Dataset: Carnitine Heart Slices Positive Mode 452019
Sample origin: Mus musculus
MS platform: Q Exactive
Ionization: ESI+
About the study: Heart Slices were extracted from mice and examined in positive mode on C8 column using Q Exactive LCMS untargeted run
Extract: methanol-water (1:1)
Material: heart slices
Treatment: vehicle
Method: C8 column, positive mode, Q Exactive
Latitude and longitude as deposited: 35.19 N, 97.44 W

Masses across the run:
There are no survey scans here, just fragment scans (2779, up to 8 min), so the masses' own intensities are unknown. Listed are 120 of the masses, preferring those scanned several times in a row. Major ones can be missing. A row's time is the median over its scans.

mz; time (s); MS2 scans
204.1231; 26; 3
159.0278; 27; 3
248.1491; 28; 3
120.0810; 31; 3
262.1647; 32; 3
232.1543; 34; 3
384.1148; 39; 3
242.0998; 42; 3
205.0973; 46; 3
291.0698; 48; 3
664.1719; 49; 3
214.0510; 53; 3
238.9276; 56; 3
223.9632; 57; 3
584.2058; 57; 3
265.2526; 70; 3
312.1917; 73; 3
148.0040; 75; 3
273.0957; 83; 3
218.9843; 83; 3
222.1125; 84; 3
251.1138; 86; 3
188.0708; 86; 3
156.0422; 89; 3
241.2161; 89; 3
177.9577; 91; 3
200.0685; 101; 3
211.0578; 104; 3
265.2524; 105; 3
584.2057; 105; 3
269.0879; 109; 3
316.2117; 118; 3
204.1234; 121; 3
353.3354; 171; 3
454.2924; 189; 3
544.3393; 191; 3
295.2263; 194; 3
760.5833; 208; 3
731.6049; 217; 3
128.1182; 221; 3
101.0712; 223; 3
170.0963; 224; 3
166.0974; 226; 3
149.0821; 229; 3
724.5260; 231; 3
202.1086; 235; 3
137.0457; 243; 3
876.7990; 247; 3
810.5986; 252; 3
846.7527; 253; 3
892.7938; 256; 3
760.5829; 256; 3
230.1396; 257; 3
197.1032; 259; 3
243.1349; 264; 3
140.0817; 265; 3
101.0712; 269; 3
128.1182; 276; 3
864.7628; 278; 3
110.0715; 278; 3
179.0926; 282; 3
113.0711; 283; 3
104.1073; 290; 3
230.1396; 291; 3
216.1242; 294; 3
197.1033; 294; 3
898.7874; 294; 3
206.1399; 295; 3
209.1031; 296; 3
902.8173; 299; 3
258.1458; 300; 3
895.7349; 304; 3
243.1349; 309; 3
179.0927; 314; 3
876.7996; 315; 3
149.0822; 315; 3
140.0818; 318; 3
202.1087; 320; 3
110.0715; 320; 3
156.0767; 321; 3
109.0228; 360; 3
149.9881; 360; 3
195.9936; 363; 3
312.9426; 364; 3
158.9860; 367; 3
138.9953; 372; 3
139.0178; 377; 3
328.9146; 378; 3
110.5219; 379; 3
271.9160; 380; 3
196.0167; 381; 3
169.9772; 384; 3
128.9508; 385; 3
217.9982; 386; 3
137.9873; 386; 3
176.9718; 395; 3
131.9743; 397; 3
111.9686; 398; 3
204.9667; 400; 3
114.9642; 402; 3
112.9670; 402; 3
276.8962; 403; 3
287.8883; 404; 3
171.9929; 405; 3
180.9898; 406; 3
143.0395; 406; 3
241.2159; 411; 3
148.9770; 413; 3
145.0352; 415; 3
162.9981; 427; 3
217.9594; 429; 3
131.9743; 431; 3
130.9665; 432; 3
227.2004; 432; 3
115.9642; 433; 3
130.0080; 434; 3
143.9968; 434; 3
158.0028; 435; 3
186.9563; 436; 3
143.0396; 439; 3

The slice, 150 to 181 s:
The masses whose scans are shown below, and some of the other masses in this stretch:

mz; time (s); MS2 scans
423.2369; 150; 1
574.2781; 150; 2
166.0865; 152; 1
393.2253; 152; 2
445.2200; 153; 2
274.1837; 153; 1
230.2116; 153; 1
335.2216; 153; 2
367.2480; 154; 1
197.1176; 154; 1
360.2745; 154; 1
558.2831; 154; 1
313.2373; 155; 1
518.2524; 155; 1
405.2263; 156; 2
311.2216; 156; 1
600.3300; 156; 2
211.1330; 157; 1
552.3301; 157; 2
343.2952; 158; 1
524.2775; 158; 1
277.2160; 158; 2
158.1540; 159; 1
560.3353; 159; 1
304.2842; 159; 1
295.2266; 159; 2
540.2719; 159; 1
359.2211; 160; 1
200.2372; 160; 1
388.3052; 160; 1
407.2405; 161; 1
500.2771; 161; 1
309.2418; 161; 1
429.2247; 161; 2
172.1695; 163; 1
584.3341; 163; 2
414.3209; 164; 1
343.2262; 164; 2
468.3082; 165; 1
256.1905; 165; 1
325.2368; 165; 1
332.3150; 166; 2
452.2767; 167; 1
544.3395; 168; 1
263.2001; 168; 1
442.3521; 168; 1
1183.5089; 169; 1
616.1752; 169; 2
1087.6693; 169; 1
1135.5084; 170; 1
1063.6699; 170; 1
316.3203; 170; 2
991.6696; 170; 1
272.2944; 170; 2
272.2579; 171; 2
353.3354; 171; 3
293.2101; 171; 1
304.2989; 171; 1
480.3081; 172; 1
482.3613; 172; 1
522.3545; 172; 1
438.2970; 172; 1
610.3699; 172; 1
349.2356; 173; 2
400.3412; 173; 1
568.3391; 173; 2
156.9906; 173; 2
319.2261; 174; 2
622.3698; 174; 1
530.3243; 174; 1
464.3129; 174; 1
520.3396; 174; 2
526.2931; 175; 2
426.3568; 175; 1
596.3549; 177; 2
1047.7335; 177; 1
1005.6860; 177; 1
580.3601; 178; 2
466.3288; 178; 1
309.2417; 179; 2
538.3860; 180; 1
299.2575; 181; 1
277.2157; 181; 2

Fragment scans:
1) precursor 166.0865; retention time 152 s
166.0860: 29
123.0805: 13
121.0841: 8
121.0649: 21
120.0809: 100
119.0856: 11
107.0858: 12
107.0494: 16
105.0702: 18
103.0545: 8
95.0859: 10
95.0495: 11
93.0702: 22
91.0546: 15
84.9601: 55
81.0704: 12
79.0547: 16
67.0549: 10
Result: C9H12NO2+; most likely C9H11NO2 as [M+H]+. No structure assigned. Confidence 0.99.
Chance of each structure for C9H11NO2 [M+H]+: Phenylalanine, NC(Cc1ccccc1)C(=O)O, p=48%; other, p=52%
Fragment ions: 166.0860 C9H12NO2+ (precursor); 123.0805 C8H11O+ loss of HNCO; 121.0649 C8H9O+ loss of CH3NO; 120.0809 C8H10N+ loss of CH2O2; 107.0858 C8H11+ loss of CHNO2; 107.0494 C7H7O+ loss of C2H5NO; 105.0702 C8H9+ loss of CH3NO2; 103.0545 C8H7+ loss of CH5NO2; 95.0859 C7H11+ loss of C2HNO2; 95.0495 C6H7O+ loss of C3H5NO; 93.0702 C7H9+ loss of C2H3NO2; 91.0546 C7H7+ loss of C2H5NO2; 81.0704 C6H9+ loss of C3H3NO2; 79.0547 C6H7+ loss of C3H5NO2; 67.0549 C5H7+ loss of C4H5NO2

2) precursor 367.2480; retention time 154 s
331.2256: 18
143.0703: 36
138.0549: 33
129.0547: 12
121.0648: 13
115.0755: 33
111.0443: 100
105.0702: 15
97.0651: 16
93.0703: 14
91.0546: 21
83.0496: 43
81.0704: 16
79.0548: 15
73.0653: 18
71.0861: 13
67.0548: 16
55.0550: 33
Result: Composition C21H35O5+; not identified further. Confidence 0.99.
Fragment ions: 143.0703 C7H11O3+; 129.0547 C6H9O3+; 121.0648 C8H9O+; 115.0755 C6H11O2+; 111.0443 C6H7O2+; 105.0702 C8H9+; 97.0651 C6H9O+; 93.0703 C7H9+; 91.0546 C7H7+; 83.0496 C5H7O+; 81.0704 C6H9+; 79.0548 C6H7+; 73.0653 C4H9O+; 71.0861 C5H11+; 67.0548 C5H7+; 55.0550 C4H7+

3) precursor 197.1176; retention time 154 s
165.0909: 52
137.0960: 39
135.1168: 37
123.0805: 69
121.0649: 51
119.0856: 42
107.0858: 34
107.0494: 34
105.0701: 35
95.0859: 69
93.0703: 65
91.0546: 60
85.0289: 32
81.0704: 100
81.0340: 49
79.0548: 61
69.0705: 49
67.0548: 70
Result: C11H17O3+; most likely C11H16O3 as [M+H]+. No structure assigned. Confidence 0.82.
Fragment ions: 165.0909 C10H13O2+ loss of CH4O; 137.0960 C9H13O+ loss of C2H4O2; 135.1168 C10H15+ loss of CH2O3; 123.0805 C8H11O+ loss of C3H6O2; 121.0649 C8H9O+ loss of C3H8O2; 119.0856 C9H11+ loss of C2H6O3; 107.0858 C8H11+ loss of C3H6O3; 107.0494 C7H7O+ loss of C4H10O2; 105.0701 C8H9+ loss of C3H8O3; 95.0859 C7H11+; 93.0703 C7H9+; 91.0546 C7H7+; 85.0289 C4H5O2+; 81.0704 C6H9+; 81.0340 C5H5O+; 79.0548 C6H7+; 69.0705 C5H9+; 67.0548 C5H7+

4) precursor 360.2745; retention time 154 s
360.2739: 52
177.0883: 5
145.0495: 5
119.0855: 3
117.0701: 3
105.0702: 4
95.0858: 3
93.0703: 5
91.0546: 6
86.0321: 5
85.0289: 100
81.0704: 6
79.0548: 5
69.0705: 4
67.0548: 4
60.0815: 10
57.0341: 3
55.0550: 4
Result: [M+H]+ of CAR 12:0;O, C19H37NO5 (rule-based lipid annotation).
Fragment ions: 360.2739 C19H38NO5+ (precursor); 145.0495 C6H9O4+; 93.0703 C7H9+; 91.0546 C7H7+; 85.0289 C4H5O2+; 81.0704 C6H9+; 79.0548 C6H7+; 67.0548 C5H7+; 60.0815 C3H10N+

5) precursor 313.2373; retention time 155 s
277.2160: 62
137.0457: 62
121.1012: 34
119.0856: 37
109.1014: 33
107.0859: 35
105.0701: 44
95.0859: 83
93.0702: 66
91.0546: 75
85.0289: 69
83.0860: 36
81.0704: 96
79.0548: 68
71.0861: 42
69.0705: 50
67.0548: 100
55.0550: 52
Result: Composition C18H33O4+; not identified further. Confidence 1.00.
Fragment ions: 277.2160 C18H29O2+ loss of 2 H2O; 121.1012 C9H13+; 119.0856 C9H11+; 109.1014 C8H13+; 107.0859 C8H11+; 105.0701 C8H9+; 95.0859 C7H11+; 93.0702 C7H9+; 91.0546 C7H7+; 85.0289 C4H5O2+; 83.0860 C6H11+; 81.0704 C6H9+; 79.0548 C6H7+; 71.0861 C5H11+; 69.0705 C5H9+; 67.0548 C5H7+; 55.0550 C4H7+

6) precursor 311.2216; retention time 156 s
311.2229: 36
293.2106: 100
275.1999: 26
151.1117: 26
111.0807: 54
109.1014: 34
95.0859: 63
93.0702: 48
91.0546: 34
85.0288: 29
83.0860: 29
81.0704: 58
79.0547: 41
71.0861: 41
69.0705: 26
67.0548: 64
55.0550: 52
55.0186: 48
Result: Composition C18H31O4+; not identified further. Confidence 1.00.
Fragment ions: 311.2229 C18H31O4+ (precursor); 293.2106 C18H29O3+ loss of H2O; 151.1117 C10H15O+; 111.0807 C7H11O+; 109.1014 C8H13+; 95.0859 C7H11+; 93.0702 C7H9+; 91.0546 C7H7+; 85.0288 C4H5O2+; 83.0860 C6H11+; 81.0704 C6H9+; 79.0547 C6H7+; 71.0861 C5H11+; 69.0705 C5H9+; 67.0548 C5H7+; 55.0550 C4H7+; 55.0186 C3H3O+

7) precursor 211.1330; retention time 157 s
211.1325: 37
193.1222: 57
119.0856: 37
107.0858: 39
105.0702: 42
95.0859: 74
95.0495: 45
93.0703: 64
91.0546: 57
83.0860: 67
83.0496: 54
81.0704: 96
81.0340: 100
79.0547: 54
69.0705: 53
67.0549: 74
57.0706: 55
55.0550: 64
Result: Composition C12H19O3+; not identified further. Confidence 1.00.
Fragment ions: 211.1325 C12H19O3+ (precursor); 193.1222 C12H17O2+ loss of H2O; 119.0856 C9H11+ loss of C3H8O3; 107.0858 C8H11+; 105.0702 C8H9+; 95.0859 C7H11+; 95.0495 C6H7O+; 93.0703 C7H9+; 91.0546 C7H7+; 83.0860 C6H11+; 83.0496 C5H7O+; 81.0704 C6H9+; 81.0340 C5H5O+; 79.0547 C6H7+; 69.0705 C5H9+; 67.0549 C5H7+; 57.0706 C4H9+; 55.0550 C4H7+

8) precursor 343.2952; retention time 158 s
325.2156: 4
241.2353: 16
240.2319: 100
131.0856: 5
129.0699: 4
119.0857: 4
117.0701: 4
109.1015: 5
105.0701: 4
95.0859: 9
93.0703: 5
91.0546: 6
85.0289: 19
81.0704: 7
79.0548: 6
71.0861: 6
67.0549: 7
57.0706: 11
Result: [M+H]+ of C19H38N2O3. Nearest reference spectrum Lauramidopropyl betaine, CCCCCCCCCCCC(=O)NCCC[N+](C)(C)CC(=O)[O-]; the fit is partial, so an isomer is as likely. The spectrum does not place double bonds or branches.
Fragment ions: 240.2319 C15H30NO+; 109.1015 C8H13+; 95.0859 C7H11+; 81.0704 C6H9+; 71.0861 C5H11+; 67.0549 C5H7+; 57.0706 C4H9+

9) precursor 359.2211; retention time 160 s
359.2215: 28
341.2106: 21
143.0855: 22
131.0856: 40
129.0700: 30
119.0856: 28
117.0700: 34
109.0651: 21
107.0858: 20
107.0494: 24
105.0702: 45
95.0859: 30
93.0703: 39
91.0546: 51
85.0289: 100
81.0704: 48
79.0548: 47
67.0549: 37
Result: Composition C22H31O4+; not identified further. Confidence 1.00.
Fragment ions: 359.2215 C22H31O4+ (precursor); 341.2106 C22H29O3+ loss of H2O; 143.0855 C11H11+; 131.0856 C10H11+; 129.0700 C10H9+; 119.0856 C9H11+; 117.0700 C9H9+; 109.0651 C7H9O+; 107.0858 C8H11+; 107.0494 C7H7O+; 105.0702 C8H9+; 95.0859 C7H11+; 93.0703 C7H9+; 91.0546 C7H7+; 85.0289 C4H5O2+; 81.0704 C6H9+; 79.0548 C6H7+; 67.0549 C5H7+

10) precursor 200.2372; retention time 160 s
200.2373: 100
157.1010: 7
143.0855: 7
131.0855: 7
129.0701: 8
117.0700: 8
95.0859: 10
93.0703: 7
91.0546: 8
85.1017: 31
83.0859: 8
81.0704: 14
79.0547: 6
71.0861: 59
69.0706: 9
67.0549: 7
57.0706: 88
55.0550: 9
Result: Composition C13H30N+; not identified further. Confidence 0.99.
Fragment ions: 200.2373 C13H30N+ (precursor); 85.1017 C6H13+; 83.0859 C6H11+; 71.0861 C5H11+; 69.0706 C5H9+; 57.0706 C4H9+; 55.0550 C4H7+

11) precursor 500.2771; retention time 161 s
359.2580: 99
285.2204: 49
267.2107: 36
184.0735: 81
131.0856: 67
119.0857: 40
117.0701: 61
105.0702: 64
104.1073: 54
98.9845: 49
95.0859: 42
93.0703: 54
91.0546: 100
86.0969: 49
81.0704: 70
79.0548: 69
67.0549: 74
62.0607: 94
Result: Composition C25H43NO7P+; not identified further. Confidence 0.91.
Fragment ions: 359.2580 C23H35O3+; 267.2107 C20H27+; 184.0735 C5H15NO4P+; 131.0856 C10H11+; 119.0857 C9H11+; 117.0701 C9H9+; 105.0702 C8H9+; 104.1073 C5H14NO+; 98.9845 H4O4P+; 95.0859 C7H11+; 93.0703 C7H9+; 91.0546 C7H7+; 86.0969 C5H12N+; 81.0704 C6H9+; 79.0548 C6H7+; 67.0549 C5H7+; 62.0607 C2H8NO+

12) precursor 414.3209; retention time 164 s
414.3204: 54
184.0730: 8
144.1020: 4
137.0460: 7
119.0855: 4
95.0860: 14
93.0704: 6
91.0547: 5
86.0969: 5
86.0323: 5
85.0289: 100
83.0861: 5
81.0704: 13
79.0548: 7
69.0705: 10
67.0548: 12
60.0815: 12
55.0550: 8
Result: Fragments are those of a acylcarnitine. Mass fits CAR 16:1;O, C23H43NO5, as [M+H]+. The places of the oxygens and of any double bond are not determined.
Fragment ions: 414.3204 C23H44NO5+ (precursor); 144.1020 C7H14NO2+; 95.0860 C7H11+; 93.0704 C7H9+; 91.0547 C7H7+; 86.0969 C5H12N+; 85.0289 C4H5O2+; 83.0861 C6H11+; 81.0704 C6H9+; 79.0548 C6H7+; 69.0705 C5H9+; 67.0548 C5H7+; 60.0815 C3H10N+; 55.0550 C4H7+

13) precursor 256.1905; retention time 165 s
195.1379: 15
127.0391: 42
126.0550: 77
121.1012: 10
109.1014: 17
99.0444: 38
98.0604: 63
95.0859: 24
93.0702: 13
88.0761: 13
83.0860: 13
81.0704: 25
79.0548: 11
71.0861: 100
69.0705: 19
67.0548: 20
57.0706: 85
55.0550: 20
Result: Composition C14H26NO3+; not identified further. Confidence 1.00.
Fragment ions: 195.1379 C12H19O2+ loss of C2H7NO; 127.0391 C6H7O3+; 126.0550 C6H8NO2+; 121.1012 C9H13+; 109.1014 C8H13+; 99.0444 C5H7O2+; 98.0604 C5H8NO+; 95.0859 C7H11+; 93.0702 C7H9+; 88.0761 C4H10NO+; 83.0860 C6H11+; 81.0704 C6H9+; 79.0548 C6H7+; 71.0861 C5H11+; 69.0705 C5H9+; 67.0548 C5H7+; 57.0706 C4H9+; 55.0550 C4H7+

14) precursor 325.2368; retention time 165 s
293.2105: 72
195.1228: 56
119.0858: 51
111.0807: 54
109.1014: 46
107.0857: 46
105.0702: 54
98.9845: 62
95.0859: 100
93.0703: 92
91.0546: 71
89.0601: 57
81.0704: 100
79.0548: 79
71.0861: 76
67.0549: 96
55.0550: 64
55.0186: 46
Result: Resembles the [M+H]+ spectrum of Oxandrolone (CC12COC(=O)CC1CCC1C2CCC2(C)C1CCC2(C)O, m/z 307.2268); the precursor differs by +H2O. 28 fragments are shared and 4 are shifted. That gives C19H33O4+. The formula is firmer than the structure.
Fragment ions: 119.0858 C9H11+; 111.0807 C7H11O+; 109.1014 C8H13+; 107.0857 C8H11+; 105.0702 C8H9+; 95.0859 C7H11+; 93.0703 C7H9+; 91.0546 C7H7+; 81.0704 C6H9+; 79.0548 C6H7+; 67.0549 C5H7+; 55.0550 C4H7+; 55.0186 C3H3O+

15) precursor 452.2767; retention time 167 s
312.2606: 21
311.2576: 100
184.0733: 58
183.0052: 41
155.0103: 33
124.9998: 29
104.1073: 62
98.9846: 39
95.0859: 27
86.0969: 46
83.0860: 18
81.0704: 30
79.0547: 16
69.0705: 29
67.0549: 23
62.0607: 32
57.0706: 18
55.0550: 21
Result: Appears at about the same time as scan 12, and together they fit one molecule, C23H43NO5, as [M+H]+ there and [M+K]+ here. Going by this scan only: Composition C21H43NO7P+; not identified further. Confidence 0.99.
Fragment ions: 311.2576 C19H35O3+; 184.0733 C5H15NO4P+; 183.0052 C4H8O6P+; 155.0103 C3H8O5P+; 124.9998 C2H6O4P+; 104.1073 C5H14NO+; 98.9846 H4O4P+; 95.0859 C7H11+; 86.0969 C5H12N+; 83.0860 C6H11+; 81.0704 C6H9+; 79.0547 C6H7+; 69.0705 C5H9+; 67.0549 C5H7+; 62.0607 C2H8NO+; 57.0706 C4H9+; 55.0550 C4H7+

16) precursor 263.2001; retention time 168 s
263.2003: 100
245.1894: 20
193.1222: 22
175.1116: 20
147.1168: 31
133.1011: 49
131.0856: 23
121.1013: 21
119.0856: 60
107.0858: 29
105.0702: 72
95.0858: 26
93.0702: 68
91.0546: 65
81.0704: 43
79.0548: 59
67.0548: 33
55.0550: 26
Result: Composition C17H27O2+; not identified further. Confidence 1.00.
Fragment ions: 263.2003 C17H27O2+ (precursor); 193.1222 C12H17O2+ loss of C5H10; 175.1116 C12H15O+ loss of C5H12O; 147.1168 C11H15+; 133.1011 C10H13+; 131.0856 C10H11+; 121.1013 C9H13+; 119.0856 C9H11+; 107.0858 C8H11+; 105.0702 C8H9+; 95.0858 C7H11+; 93.0702 C7H9+; 91.0546 C7H7+; 81.0704 C6H9+; 79.0548 C6H7+; 67.0548 C5H7+; 55.0550 C4H7+

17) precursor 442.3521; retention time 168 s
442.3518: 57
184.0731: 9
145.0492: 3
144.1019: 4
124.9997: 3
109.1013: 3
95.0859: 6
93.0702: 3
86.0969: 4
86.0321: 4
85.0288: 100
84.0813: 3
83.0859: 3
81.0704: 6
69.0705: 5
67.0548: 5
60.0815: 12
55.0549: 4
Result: acylcarnitine; CAR 18:1;O; C25H47NO5; [M+H]+.
Fragment ions: 442.3518 C25H48NO5+ (precursor); 95.0859 C7H11+; 86.0969 C5H12N+; 85.0288 C4H5O2+; 81.0704 C6H9+; 69.0705 C5H9+; 67.0548 C5H7+; 60.0815 C3H10N+

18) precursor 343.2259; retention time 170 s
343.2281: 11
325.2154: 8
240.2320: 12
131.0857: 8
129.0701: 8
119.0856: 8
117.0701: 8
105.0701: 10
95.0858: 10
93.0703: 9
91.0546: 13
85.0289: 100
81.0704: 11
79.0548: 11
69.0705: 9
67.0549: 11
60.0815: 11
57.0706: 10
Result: Composition C22H31O3+; not identified further. Confidence 0.99.
Fragment ions: 343.2281 C22H31O3+ (precursor); 131.0857 C10H11+; 129.0701 C10H9+; 119.0856 C9H11+; 117.0701 C9H9+; 105.0701 C8H9+; 95.0858 C7H11+; 93.0703 C7H9+; 91.0546 C7H7+; 85.0289 C4H5O2+; 81.0704 C6H9+; 79.0548 C6H7+; 69.0705 C5H9+; 67.0549 C5H7+; 57.0706 C4H9+

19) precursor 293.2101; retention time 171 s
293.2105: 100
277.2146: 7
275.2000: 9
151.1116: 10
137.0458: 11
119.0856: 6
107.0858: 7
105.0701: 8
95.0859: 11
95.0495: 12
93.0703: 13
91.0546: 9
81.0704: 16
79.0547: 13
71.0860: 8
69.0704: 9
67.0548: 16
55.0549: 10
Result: Composition C18H29O3+; not identified further. Confidence 1.00.
Fragment ions: 293.2105 C18H29O3+ (precursor); 275.2000 C18H27O2+ loss of H2O; 151.1116 C10H15O+; 119.0856 C9H11+; 107.0858 C8H11+; 105.0701 C8H9+; 95.0859 C7H11+; 95.0495 C6H7O+; 93.0703 C7H9+; 91.0546 C7H7+; 81.0704 C6H9+; 79.0547 C6H7+; 71.0860 C5H11+; 69.0704 C5H9+; 67.0548 C5H7+; 55.0549 C4H7+

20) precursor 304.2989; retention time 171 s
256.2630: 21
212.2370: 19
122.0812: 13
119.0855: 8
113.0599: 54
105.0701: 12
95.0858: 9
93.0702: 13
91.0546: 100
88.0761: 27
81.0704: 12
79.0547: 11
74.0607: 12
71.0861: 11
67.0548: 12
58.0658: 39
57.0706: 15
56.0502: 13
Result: Composition C21H38N+; not identified further. Confidence 0.93.
Fragment ions: 212.2370 C14H30N+ loss of C7H8; 119.0855 C9H11+; 105.0701 C8H9+; 95.0858 C7H11+; 93.0702 C7H9+; 91.0546 C7H7+; 81.0704 C6H9+; 79.0547 C6H7+; 71.0861 C5H11+; 67.0548 C5H7+; 58.0658 C3H8N+; 57.0706 C4H9+; 56.0502 C3H6N+

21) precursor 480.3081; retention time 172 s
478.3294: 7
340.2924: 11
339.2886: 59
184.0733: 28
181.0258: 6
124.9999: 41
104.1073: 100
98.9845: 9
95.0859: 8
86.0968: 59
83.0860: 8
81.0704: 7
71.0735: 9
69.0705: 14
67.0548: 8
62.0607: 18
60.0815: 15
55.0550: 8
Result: Elutes with scan 17, and the two masses fit one molecule, C25H47NO5, as [M+H]+ there and [M+K]+ here. From this scan alone: Composition C23H47NO7P+; not identified further. Confidence 1.00.
Fragment ions: 184.0733 C5H15NO4P+; 181.0258 C5H10O5P+; 124.9999 C2H6O4P+; 104.1073 C5H14NO+; 98.9845 H4O4P+; 95.0859 C7H11+; 86.0968 C5H12N+; 83.0860 C6H11+; 81.0704 C6H9+; 69.0705 C5H9+; 67.0548 C5H7+; 62.0607 C2H8NO+; 60.0815 C3H10N+; 55.0550 C4H7+

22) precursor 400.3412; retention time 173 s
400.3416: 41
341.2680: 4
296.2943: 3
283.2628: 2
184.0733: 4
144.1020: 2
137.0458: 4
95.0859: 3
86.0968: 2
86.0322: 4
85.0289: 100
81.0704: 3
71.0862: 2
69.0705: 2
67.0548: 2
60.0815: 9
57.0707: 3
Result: Composition C23H46NO4+; not identified further. Confidence 1.00. Class: Fatty Acyls.
Fragment ions: 400.3416 C23H46NO4+ (precursor); 85.0289 C4H5O2+; 60.0815 C3H10N+

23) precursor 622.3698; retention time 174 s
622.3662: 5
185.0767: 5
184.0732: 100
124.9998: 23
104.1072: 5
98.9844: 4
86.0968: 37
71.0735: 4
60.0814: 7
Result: Composition C30H57NO10P+; not identified further. Confidence 0.97. Class: Glycerophospholipids.
Fragment ions: 622.3662 C30H57NO10P+ (precursor); 184.0732 C5H15NO4P+; 124.9998 C2H6O4P+; 104.1072 C5H14NO+; 86.0968 C5H12N+; 60.0814 C3H10N+

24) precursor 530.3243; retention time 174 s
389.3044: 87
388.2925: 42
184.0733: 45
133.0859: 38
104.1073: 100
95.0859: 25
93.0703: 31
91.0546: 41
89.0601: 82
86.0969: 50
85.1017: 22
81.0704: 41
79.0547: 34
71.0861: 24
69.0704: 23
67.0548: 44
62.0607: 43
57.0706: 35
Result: Composition C27H49NO7P+; not identified further. Confidence 0.97. Class: Glycerophospholipids.
Fragment ions: 389.3044 C25H41O3+; 184.0733 C5H15NO4P+; 104.1073 C5H14NO+; 95.0859 C7H11+; 93.0703 C7H9+; 91.0546 C7H7+; 86.0969 C5H12N+; 85.1017 C6H13+; 81.0704 C6H9+; 79.0547 C6H7+; 71.0861 C5H11+; 69.0704 C5H9+; 67.0548 C5H7+; 62.0607 C2H8NO+; 57.0706 C4H9+

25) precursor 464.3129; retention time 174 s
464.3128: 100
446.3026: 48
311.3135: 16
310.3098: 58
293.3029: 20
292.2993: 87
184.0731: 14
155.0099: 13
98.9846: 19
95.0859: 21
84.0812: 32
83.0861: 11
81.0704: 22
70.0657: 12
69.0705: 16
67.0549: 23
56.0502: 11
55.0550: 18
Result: [M+H]+ of LPE O-18:2, C23H46NO6P. Confidence 0.95.
Fragment ions: 464.3128 C23H47NO6P+ (precursor); 446.3026 C23H45NO5P+ loss of H2O; 292.2993 C20H38N+; 184.0731 C5H15NO4P+; 155.0099 C3H8O5P+; 98.9846 H4O4P+; 95.0859 C7H11+; 84.0812 C5H10N+; 83.0861 C6H11+; 81.0704 C6H9+; 70.0657 C4H8N+; 69.0705 C5H9+; 67.0549 C5H7+; 56.0502 C3H6N+; 55.0550 C4H7+

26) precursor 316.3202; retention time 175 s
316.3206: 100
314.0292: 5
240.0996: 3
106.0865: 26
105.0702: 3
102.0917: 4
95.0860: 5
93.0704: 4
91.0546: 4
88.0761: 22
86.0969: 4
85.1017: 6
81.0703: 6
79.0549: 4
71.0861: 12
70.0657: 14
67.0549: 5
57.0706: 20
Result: Composition C19H42NO2+; not identified further. Confidence 1.00.
Fragment ions: 316.3206 C19H42NO2+ (precursor); 95.0860 C7H11+; 93.0704 C7H9+; 85.1017 C6H13+; 81.0703 C6H9+; 79.0549 C6H7+; 71.0861 C5H11+; 67.0549 C5H7+; 57.0706 C4H9+

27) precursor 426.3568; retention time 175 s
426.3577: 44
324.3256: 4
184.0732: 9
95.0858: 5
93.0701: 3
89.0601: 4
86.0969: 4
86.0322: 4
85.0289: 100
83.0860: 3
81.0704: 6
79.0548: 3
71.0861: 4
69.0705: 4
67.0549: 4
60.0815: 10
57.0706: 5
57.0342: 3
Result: CAR 18:1, C25H47NO4, [M+H]+; acylcarnitine by its class-specific fragments. Double-bond position and branching are not determined.
Fragment ions: 426.3577 C25H48NO4+ (precursor); 95.0858 C7H11+; 86.0969 C5H12N+; 85.0289 C4H5O2+; 81.0704 C6H9+; 71.0861 C5H11+; 67.0549 C5H7+; 60.0815 C3H10N+; 57.0706 C4H9+

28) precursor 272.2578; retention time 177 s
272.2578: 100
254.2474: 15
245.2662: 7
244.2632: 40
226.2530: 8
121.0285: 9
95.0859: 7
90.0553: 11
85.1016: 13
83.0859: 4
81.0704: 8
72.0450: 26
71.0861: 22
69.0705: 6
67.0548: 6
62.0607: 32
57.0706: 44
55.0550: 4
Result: NAE 14:0, C16H33NO2, [M+H]+; N-acylethanolamine by its class-specific fragments.
Fragment ions: 272.2578 C16H34NO2+ (precursor); 254.2474 C16H32NO+ loss of H2O; 244.2632 C15H34NO+ loss of CO; 226.2530 C15H32N+ loss of CH2O2; 95.0859 C7H11+; 90.0553 C3H8NO2+; 85.1016 C6H13+; 83.0859 C6H11+; 81.0704 C6H9+; 72.0450 C3H6NO+; 71.0861 C5H11+; 69.0705 C5H9+; 67.0548 C5H7+; 62.0607 C2H8NO+; 57.0706 C4H9+; 55.0550 C4H7+

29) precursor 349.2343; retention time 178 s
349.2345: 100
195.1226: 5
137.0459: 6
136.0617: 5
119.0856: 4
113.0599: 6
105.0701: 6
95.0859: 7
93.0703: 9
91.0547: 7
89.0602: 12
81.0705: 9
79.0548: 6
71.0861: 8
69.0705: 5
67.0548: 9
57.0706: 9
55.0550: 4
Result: Low-mass fragments fit 119.0856 C9H11+, 105.0701 C8H9+, 95.0859 C7H11+, 93.0703 C7H9+, 91.0547 C7H7+, 89.0602 C4H9O2+, 81.0705 C6H9+, 79.0548 C6H7+, 71.0861 C5H11+, 69.0705 C5H9+, 67.0548 C5H7+, 57.0706 C4H9+, 55.0550 C4H7+.

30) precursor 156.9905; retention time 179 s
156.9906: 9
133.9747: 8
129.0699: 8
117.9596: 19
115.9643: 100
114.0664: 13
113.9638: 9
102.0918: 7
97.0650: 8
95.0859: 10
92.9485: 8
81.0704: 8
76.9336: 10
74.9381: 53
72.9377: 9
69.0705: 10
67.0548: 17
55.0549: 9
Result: Reads as inorganic or metal-containing ion. This scan alone may not settle the call. Confidence 0.78.

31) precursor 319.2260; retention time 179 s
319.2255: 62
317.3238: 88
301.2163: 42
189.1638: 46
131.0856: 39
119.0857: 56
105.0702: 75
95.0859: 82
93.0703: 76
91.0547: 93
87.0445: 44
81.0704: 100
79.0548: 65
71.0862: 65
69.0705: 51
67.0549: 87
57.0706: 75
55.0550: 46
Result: Precursor loses H2O to 301.2163. Low-mass fragments fit 131.0856 C10H11+, 119.0857 C9H11+, 105.0702 C8H9+, 95.0859 C7H11+, 93.0703 C7H9+, 91.0547 C7H7+, 87.0445 C4H7O2+, 81.0704 C6H9+, 79.0548 C6H7+, 71.0862 C5H11+, 69.0705 C5H9+, 67.0549 C5H7+, 57.0706 C4H9+, 55.0550 C4H7+.

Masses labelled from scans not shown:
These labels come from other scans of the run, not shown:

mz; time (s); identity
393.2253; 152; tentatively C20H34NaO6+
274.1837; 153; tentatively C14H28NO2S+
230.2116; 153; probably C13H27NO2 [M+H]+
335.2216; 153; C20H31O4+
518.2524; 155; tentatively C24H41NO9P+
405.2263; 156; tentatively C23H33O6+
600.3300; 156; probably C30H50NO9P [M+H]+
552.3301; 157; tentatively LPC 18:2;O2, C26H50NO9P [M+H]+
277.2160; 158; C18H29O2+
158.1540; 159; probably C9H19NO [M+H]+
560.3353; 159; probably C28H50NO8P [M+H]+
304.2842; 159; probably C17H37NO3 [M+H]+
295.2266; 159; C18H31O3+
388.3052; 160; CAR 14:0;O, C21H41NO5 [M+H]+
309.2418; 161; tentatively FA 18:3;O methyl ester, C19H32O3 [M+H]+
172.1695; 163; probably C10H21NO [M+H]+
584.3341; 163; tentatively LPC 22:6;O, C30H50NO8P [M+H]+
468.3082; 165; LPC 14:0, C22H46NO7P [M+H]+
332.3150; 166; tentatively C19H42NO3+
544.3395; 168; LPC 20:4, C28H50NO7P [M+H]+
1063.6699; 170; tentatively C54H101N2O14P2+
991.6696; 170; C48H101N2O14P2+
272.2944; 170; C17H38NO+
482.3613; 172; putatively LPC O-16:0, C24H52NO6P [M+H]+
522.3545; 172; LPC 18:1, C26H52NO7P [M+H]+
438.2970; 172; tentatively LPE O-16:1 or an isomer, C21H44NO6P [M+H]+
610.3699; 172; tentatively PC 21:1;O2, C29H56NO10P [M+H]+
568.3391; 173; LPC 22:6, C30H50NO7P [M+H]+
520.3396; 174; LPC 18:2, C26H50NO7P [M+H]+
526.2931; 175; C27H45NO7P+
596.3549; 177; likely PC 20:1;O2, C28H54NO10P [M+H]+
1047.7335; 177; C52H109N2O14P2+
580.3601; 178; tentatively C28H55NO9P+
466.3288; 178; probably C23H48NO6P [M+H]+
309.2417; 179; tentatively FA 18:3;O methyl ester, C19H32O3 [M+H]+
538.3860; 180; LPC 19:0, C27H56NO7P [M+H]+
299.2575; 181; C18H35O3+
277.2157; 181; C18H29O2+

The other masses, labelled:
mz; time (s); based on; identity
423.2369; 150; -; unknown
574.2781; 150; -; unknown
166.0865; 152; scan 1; probably C9H11NO2 [M+H]+
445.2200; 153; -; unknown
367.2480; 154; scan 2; C21H35O5+
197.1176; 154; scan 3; probably C11H16O3 [M+H]+
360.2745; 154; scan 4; CAR 12:0;O, C19H37NO5 [M+H]+
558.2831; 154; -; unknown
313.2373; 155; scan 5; C18H33O4+
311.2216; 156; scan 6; C18H31O4+
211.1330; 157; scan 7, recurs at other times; C12H19O3+ (perhaps background, or a peak's tail)
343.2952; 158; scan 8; tentatively Lauramidopropyl betaine or an isomer, C19H38N2O3 [M+H]+, usually a lab contaminant
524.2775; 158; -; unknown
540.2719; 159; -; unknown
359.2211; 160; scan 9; C22H31O4+
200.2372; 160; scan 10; C13H30N+
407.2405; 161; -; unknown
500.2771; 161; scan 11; C25H43NO7P+
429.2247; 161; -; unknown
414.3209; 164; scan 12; CAR 16:1;O, C23H43NO5 [M+H]+
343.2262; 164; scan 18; C22H31O3+
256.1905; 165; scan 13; C14H26NO3+
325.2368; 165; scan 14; C19H33O4+
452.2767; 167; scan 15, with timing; C21H43NO7P+, though it may just be [M+K]+ of the molecule that gives 414.3209 (CAR 16:1;O)
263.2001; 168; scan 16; C17H27O2+
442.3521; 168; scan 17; CAR 18:1;O, C25H47NO5 [M+H]+
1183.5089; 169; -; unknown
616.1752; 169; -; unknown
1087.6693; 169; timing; probably [2M+H]+ of the molecule that gives 544.3395 (LPC 20:4)
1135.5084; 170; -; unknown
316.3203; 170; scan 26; C19H42NO2+
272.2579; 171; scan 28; NAE 14:0, C16H33NO2 [M+H]+
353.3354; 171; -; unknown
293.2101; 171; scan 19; C18H29O3+
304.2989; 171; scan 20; C21H38N+
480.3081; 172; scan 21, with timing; C23H47NO7P+, though it may just be [M+K]+ of the molecule that gives 442.3521 (CAR 18:1;O)
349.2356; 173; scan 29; unknown
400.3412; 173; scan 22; C23H46NO4+
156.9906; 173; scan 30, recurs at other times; probably an inorganic or metal-containing ion (perhaps background, or a peak's tail)
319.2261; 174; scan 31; unknown
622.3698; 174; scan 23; C30H57NO10P+
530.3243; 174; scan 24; C27H49NO7P+
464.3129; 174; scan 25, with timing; LPE O-18:2, C23H46NO6P [M+H]+, though it may just be [M+K]+ of the molecule that gives 426.3568 (CAR 18:1)
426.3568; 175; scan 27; CAR 18:1, C25H47NO4 [M+H]+
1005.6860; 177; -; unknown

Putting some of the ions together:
- At 168 s, 2 masses probably come from one molecule, LPC 20:4 (C28H50NO7P): 544.3395 [M+H]+ and 1087.6693 [2M+H]+.